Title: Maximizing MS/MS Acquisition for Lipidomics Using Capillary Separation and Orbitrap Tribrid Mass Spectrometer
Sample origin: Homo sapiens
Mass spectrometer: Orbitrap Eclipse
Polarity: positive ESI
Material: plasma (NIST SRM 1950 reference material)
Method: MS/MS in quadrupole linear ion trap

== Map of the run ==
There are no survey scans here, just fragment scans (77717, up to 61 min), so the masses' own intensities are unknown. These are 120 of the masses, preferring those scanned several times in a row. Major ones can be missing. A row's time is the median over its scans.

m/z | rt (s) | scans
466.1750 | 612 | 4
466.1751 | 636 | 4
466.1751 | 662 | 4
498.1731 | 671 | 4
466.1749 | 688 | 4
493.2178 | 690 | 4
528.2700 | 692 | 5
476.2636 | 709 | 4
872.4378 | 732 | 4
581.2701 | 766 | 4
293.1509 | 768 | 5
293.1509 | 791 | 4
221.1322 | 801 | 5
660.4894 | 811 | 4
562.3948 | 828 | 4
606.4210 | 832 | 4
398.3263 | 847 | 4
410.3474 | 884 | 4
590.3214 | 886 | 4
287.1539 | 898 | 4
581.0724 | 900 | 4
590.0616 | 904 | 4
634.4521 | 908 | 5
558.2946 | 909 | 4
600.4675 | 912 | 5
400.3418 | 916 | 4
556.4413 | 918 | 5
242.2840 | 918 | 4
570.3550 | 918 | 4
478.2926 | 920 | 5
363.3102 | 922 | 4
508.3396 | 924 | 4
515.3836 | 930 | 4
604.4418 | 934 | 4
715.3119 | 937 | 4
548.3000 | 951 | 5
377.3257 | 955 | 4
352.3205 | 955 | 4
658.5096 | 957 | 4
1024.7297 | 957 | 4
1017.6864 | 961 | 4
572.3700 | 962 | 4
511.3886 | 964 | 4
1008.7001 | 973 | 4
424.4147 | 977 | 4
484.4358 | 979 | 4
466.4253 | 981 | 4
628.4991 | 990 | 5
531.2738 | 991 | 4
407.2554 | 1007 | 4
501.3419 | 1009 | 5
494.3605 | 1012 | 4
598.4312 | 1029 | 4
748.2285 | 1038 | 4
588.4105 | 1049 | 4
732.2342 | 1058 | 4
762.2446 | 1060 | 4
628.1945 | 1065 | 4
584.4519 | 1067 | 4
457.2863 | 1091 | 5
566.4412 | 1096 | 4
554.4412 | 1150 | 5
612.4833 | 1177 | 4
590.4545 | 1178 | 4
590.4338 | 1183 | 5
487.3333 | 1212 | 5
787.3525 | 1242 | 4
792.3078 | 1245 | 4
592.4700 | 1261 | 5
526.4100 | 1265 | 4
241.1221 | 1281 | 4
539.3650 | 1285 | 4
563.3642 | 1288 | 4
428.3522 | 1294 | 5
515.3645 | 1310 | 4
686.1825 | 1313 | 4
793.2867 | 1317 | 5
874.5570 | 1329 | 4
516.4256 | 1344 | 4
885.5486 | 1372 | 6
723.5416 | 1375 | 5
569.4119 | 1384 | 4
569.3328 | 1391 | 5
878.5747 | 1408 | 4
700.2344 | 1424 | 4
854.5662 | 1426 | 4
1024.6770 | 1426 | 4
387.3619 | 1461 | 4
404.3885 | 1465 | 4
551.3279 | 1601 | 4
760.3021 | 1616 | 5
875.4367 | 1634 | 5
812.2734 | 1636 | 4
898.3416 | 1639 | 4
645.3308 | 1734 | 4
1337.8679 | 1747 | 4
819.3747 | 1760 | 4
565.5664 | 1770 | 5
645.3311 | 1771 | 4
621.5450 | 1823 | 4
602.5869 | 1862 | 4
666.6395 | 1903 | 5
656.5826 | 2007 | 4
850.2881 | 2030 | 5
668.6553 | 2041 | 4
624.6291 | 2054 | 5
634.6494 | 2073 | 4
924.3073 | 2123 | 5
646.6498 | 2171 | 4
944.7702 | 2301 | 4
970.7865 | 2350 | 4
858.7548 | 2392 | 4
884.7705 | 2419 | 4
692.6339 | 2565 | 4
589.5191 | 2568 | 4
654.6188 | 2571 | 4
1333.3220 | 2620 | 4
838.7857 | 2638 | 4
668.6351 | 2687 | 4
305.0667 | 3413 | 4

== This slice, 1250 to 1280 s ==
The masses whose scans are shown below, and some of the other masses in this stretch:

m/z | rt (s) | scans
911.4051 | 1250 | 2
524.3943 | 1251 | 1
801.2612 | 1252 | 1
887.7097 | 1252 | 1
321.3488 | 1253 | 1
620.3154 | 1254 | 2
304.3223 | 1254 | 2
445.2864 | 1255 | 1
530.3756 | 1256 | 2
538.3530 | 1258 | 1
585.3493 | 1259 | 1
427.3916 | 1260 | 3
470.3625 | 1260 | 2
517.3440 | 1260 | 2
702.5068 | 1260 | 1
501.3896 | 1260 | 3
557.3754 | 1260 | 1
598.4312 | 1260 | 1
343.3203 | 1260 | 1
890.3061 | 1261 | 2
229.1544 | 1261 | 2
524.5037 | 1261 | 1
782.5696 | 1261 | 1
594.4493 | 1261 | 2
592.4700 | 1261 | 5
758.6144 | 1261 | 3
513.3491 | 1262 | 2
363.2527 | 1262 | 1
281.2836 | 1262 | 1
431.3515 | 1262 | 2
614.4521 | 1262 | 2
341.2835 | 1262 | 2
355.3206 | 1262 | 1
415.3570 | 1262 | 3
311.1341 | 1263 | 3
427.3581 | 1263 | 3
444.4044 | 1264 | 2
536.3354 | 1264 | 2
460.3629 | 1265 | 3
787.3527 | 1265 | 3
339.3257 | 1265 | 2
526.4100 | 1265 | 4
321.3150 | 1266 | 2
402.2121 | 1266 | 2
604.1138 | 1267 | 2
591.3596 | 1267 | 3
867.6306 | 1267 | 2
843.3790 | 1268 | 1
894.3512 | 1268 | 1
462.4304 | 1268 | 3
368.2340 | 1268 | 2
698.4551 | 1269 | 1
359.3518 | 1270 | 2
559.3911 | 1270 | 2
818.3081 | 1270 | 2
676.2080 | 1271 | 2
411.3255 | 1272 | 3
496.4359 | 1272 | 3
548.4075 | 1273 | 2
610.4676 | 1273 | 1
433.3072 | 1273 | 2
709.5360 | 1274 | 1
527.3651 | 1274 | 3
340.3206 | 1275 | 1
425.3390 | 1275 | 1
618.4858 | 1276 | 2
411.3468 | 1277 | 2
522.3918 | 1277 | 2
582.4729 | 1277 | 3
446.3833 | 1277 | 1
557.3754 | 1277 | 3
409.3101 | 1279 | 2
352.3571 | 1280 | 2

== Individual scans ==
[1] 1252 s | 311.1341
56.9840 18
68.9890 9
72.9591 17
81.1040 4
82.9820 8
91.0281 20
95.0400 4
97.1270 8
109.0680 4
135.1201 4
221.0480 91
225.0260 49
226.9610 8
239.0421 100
Likely siloxane background ion. This scan alone may not settle the call. (p = 0.93)

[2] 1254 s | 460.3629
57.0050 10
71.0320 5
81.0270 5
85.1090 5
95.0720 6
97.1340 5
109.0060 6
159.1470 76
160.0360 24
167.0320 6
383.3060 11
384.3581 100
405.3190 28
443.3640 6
Tentative composition C25H50NO6+. (p = 0.56).
Peaks: m/z 405.3190 C22H45O6+

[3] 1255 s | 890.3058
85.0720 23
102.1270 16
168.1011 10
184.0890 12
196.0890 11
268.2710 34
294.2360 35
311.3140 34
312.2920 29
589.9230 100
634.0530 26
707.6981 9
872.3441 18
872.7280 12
No confident formula. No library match.

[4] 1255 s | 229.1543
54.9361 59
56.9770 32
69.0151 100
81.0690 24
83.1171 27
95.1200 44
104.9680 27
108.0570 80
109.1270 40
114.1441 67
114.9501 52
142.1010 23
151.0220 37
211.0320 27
Tentative composition C11H21N2O3+. This scan alone may not settle the call.

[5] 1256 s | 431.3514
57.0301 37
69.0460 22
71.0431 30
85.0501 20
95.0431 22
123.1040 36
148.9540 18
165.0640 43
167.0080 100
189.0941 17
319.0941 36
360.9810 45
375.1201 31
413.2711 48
Tentative composition C28H47O3+. This scan alone may not settle the call. Much of the strong signal is not assigned to this ion.

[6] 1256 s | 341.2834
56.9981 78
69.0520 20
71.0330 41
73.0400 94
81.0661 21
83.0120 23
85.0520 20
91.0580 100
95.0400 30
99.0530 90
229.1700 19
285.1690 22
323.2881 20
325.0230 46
No confident formula. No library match.

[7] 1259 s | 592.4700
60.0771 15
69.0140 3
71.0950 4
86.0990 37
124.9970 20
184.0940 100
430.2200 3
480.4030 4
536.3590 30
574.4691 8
Ion formula C32H67NO6P+; adduct and structure open. This scan alone may not settle the call.

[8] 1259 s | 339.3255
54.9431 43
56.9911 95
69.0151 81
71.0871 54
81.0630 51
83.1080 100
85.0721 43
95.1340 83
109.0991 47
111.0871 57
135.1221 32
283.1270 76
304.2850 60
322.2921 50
Tentative composition C22H43O2+. This scan alone may not settle the call. Much of the strong signal is not assigned to this ion.

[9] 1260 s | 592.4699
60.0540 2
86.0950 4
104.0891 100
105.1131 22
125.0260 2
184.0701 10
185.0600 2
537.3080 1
Ion formula C32H67NO6P+; adduct and structure open. This scan alone may not settle the call. Much of the strong signal is not assigned to this ion.

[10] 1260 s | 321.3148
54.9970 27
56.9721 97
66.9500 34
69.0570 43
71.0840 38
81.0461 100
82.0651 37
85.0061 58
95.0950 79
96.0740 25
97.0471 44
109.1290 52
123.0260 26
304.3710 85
No confident formula. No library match.

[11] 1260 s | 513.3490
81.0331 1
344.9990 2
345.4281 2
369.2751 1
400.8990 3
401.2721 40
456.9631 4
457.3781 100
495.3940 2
Tentative composition C32H50O3P+. This scan alone may not settle the call. Much of the strong signal is not assigned to this ion.

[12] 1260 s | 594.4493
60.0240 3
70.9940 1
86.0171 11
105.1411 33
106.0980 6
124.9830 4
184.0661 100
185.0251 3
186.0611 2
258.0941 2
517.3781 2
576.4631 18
Ion formula C31H65NO7P+; adduct and structure open. This scan alone may not settle the call.

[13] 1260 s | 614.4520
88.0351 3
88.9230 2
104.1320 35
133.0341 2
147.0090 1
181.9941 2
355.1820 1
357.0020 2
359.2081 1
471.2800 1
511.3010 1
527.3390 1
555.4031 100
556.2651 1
Ion formula C32H66NNaO6P+; adduct and structure open. This scan alone may not settle the call.

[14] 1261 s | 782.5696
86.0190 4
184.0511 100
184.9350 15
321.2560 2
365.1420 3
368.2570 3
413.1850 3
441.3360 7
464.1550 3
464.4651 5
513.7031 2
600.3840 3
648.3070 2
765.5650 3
Likely the lipid PC 36:4 (C44H80NO8P, [M+H]+). (p = 0.74).
Peaks: m/z 441.3360 C29H45O3+

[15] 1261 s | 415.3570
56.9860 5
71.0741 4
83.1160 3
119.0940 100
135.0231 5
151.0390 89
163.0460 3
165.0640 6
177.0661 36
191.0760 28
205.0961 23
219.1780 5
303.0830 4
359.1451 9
Ion formula C28H47O2+; adduct and structure open. This scan alone may not settle the call. Much of the strong signal is not assigned to this ion.

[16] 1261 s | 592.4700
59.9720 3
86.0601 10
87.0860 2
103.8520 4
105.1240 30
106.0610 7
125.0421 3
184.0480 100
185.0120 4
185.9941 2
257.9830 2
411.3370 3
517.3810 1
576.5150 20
Ion formula C32H67NO6P+; adduct and structure open. This scan alone may not settle the call. (p = 0.98).
Peaks: m/z 86.0601 C4H8NO+

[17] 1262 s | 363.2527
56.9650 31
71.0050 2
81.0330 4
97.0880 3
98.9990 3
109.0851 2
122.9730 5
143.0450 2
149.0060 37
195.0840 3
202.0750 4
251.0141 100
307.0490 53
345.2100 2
Tentative composition C22H35O4+. Much of the strong signal is not assigned to this ion.

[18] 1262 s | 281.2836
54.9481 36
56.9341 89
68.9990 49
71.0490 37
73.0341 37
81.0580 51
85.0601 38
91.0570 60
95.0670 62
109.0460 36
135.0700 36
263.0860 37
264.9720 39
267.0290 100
No confident formula. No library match.

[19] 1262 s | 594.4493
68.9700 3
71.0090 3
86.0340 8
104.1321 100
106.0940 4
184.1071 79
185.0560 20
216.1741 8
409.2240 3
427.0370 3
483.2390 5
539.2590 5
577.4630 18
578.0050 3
Ion formula C31H65NO7P+; adduct and structure open. This scan alone may not settle the call. Much of the strong signal is not assigned to this ion.

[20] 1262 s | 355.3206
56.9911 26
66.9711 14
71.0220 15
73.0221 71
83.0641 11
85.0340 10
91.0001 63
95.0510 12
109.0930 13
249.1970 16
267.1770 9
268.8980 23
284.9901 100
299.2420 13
No confident formula. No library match.

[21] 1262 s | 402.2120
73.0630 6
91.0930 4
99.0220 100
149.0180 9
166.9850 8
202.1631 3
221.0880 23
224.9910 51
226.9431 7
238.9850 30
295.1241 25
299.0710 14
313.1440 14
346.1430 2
Likely siloxane background ion. This scan alone may not settle the call. (p = 0.93)

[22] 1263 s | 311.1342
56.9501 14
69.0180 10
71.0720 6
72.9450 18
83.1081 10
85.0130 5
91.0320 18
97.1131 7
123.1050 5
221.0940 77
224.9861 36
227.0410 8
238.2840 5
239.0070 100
Likely siloxane background ion. This scan alone may not settle the call. (p = 0.93)

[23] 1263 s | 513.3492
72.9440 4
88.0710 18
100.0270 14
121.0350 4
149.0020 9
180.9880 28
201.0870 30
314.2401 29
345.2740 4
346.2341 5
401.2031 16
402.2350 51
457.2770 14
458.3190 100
Tentative composition C32H50O3P+. This scan alone may not settle the call.

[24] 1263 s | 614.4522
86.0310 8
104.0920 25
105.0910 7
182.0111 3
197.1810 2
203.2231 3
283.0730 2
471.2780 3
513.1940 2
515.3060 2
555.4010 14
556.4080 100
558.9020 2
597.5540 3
Tentatively the lipid LPC O-24:1 (C32H66NO6P, [M+Na]+). This scan alone may not settle the call. (p = 0.56).
Peaks: m/z 105.0910 C5H13O2+; m/z 556.4080 C29H60NNaO5P+

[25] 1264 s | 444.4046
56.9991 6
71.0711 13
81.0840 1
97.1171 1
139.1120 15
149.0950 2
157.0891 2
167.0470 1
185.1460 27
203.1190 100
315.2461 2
Tentative composition C26H54NO4+. This scan alone may not settle the call. Much of the strong signal is not assigned to this ion.

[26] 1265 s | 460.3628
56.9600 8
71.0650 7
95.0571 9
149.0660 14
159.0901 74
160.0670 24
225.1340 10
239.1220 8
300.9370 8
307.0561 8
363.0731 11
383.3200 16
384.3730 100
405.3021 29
Ion formula C25H50NO6+; adduct and structure open. This scan alone may not settle the call. Much of the strong signal is not assigned to this ion.

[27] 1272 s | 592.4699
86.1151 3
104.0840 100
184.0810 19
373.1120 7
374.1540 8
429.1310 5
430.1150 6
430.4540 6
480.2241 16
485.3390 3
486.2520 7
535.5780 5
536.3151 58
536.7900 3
Appears at about the same time as scan 24, and together they fit one molecule, C32H66NO6P, as [M+Na]+ there and [M+H]+ here. So this ion is probably C32H67NO6P+.

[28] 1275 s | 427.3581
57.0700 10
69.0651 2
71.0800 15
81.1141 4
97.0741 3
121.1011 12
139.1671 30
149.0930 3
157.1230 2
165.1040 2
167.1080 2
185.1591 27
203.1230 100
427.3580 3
No confident formula. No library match.

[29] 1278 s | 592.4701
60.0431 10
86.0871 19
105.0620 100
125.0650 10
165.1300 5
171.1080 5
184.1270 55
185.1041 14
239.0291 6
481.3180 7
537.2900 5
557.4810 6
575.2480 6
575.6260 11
This mass peaks at the same time as that of scan 24, and the two masses fit one molecule, C32H66NO6P, as [M+Na]+ there and [M+H]+ here. So this ion is probably C32H67NO6P+.

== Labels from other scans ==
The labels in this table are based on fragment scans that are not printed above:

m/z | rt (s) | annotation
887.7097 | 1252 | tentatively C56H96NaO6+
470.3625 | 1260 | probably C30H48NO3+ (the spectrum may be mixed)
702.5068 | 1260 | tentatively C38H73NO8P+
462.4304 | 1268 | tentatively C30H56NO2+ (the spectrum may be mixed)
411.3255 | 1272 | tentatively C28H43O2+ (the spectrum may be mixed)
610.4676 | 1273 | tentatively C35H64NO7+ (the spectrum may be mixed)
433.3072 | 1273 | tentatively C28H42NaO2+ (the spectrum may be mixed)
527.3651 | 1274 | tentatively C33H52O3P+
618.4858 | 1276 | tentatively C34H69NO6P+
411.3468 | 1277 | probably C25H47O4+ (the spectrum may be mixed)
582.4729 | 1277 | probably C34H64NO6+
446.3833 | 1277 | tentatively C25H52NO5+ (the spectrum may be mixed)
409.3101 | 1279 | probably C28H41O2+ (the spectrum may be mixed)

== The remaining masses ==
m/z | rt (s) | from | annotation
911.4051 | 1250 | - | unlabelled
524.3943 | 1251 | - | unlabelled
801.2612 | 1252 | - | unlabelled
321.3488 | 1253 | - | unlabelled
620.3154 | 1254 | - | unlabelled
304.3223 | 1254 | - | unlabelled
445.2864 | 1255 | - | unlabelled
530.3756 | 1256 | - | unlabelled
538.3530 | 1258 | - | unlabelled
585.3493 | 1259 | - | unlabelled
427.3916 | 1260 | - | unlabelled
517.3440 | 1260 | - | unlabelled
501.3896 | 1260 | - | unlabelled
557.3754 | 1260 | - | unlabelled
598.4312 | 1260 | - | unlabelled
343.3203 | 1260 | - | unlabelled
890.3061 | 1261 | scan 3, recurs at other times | unlabelled (perhaps background, or a peak's tail)
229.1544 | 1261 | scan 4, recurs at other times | tentatively C11H21N2O3+ (perhaps background, or a peak's tail)
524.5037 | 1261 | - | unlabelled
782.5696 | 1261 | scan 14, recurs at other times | likely PC 36:4, C44H80NO8P [M+H]+ (perhaps background, or a peak's tail)
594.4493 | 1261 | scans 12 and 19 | probably C31H65NO7P+
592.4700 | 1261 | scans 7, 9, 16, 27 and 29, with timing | probably [M+H]+ of the molecule that gives 614.4521 (tentatively LPC O-24:1)
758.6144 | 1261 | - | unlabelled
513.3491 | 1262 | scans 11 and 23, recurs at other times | tentatively C32H50O3P+ (the spectrum may be mixed) (perhaps background, or a peak's tail)
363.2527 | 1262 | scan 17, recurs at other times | tentatively C22H35O4+ (the spectrum may be mixed) (perhaps background, or a peak's tail)
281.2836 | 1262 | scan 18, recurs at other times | unlabelled (perhaps background, or a peak's tail)
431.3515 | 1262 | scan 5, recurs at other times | tentatively C28H47O3+ (the spectrum may be mixed) (perhaps background, or a peak's tail)
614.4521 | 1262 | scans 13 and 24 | tentatively LPC O-24:1, C32H66NO6P [M+Na]+
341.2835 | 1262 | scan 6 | unlabelled
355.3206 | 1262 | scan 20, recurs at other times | unlabelled (perhaps background, or a peak's tail)
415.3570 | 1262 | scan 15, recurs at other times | probably C28H47O2+ (the spectrum may be mixed) (perhaps background, or a peak's tail)
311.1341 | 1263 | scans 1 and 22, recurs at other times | probably a siloxane background ion (perhaps background, or a peak's tail)
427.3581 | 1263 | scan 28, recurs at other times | unlabelled (perhaps background, or a peak's tail)
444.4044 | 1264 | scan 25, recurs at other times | tentatively C26H54NO4+ (the spectrum may be mixed) (perhaps background, or a peak's tail)
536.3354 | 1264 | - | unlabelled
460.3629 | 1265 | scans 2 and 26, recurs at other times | tentatively C25H50NO6+ (perhaps background, or a peak's tail)
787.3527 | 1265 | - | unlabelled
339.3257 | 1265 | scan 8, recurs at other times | tentatively C22H43O2+ (the spectrum may be mixed) (perhaps background, or a peak's tail)
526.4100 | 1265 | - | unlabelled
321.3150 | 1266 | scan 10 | unlabelled
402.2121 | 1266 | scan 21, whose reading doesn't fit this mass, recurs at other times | unlabelled (perhaps background, or a peak's tail)
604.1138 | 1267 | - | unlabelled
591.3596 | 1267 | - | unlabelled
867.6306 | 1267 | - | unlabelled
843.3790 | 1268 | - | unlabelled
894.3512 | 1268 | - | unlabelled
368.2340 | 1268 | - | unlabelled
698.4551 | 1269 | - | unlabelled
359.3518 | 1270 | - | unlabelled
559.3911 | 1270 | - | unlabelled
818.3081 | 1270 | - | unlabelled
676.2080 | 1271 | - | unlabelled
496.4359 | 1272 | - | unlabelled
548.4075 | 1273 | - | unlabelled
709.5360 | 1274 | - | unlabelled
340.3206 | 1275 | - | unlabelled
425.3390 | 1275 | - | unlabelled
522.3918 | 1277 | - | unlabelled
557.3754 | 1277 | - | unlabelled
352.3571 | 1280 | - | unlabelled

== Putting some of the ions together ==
- At 1262 s, 2 masses probably come from one molecule, tentatively LPC O-24:1 (C32H66NO6P): 614.4521 [M+Na]+ and 592.4700 [M+H]+.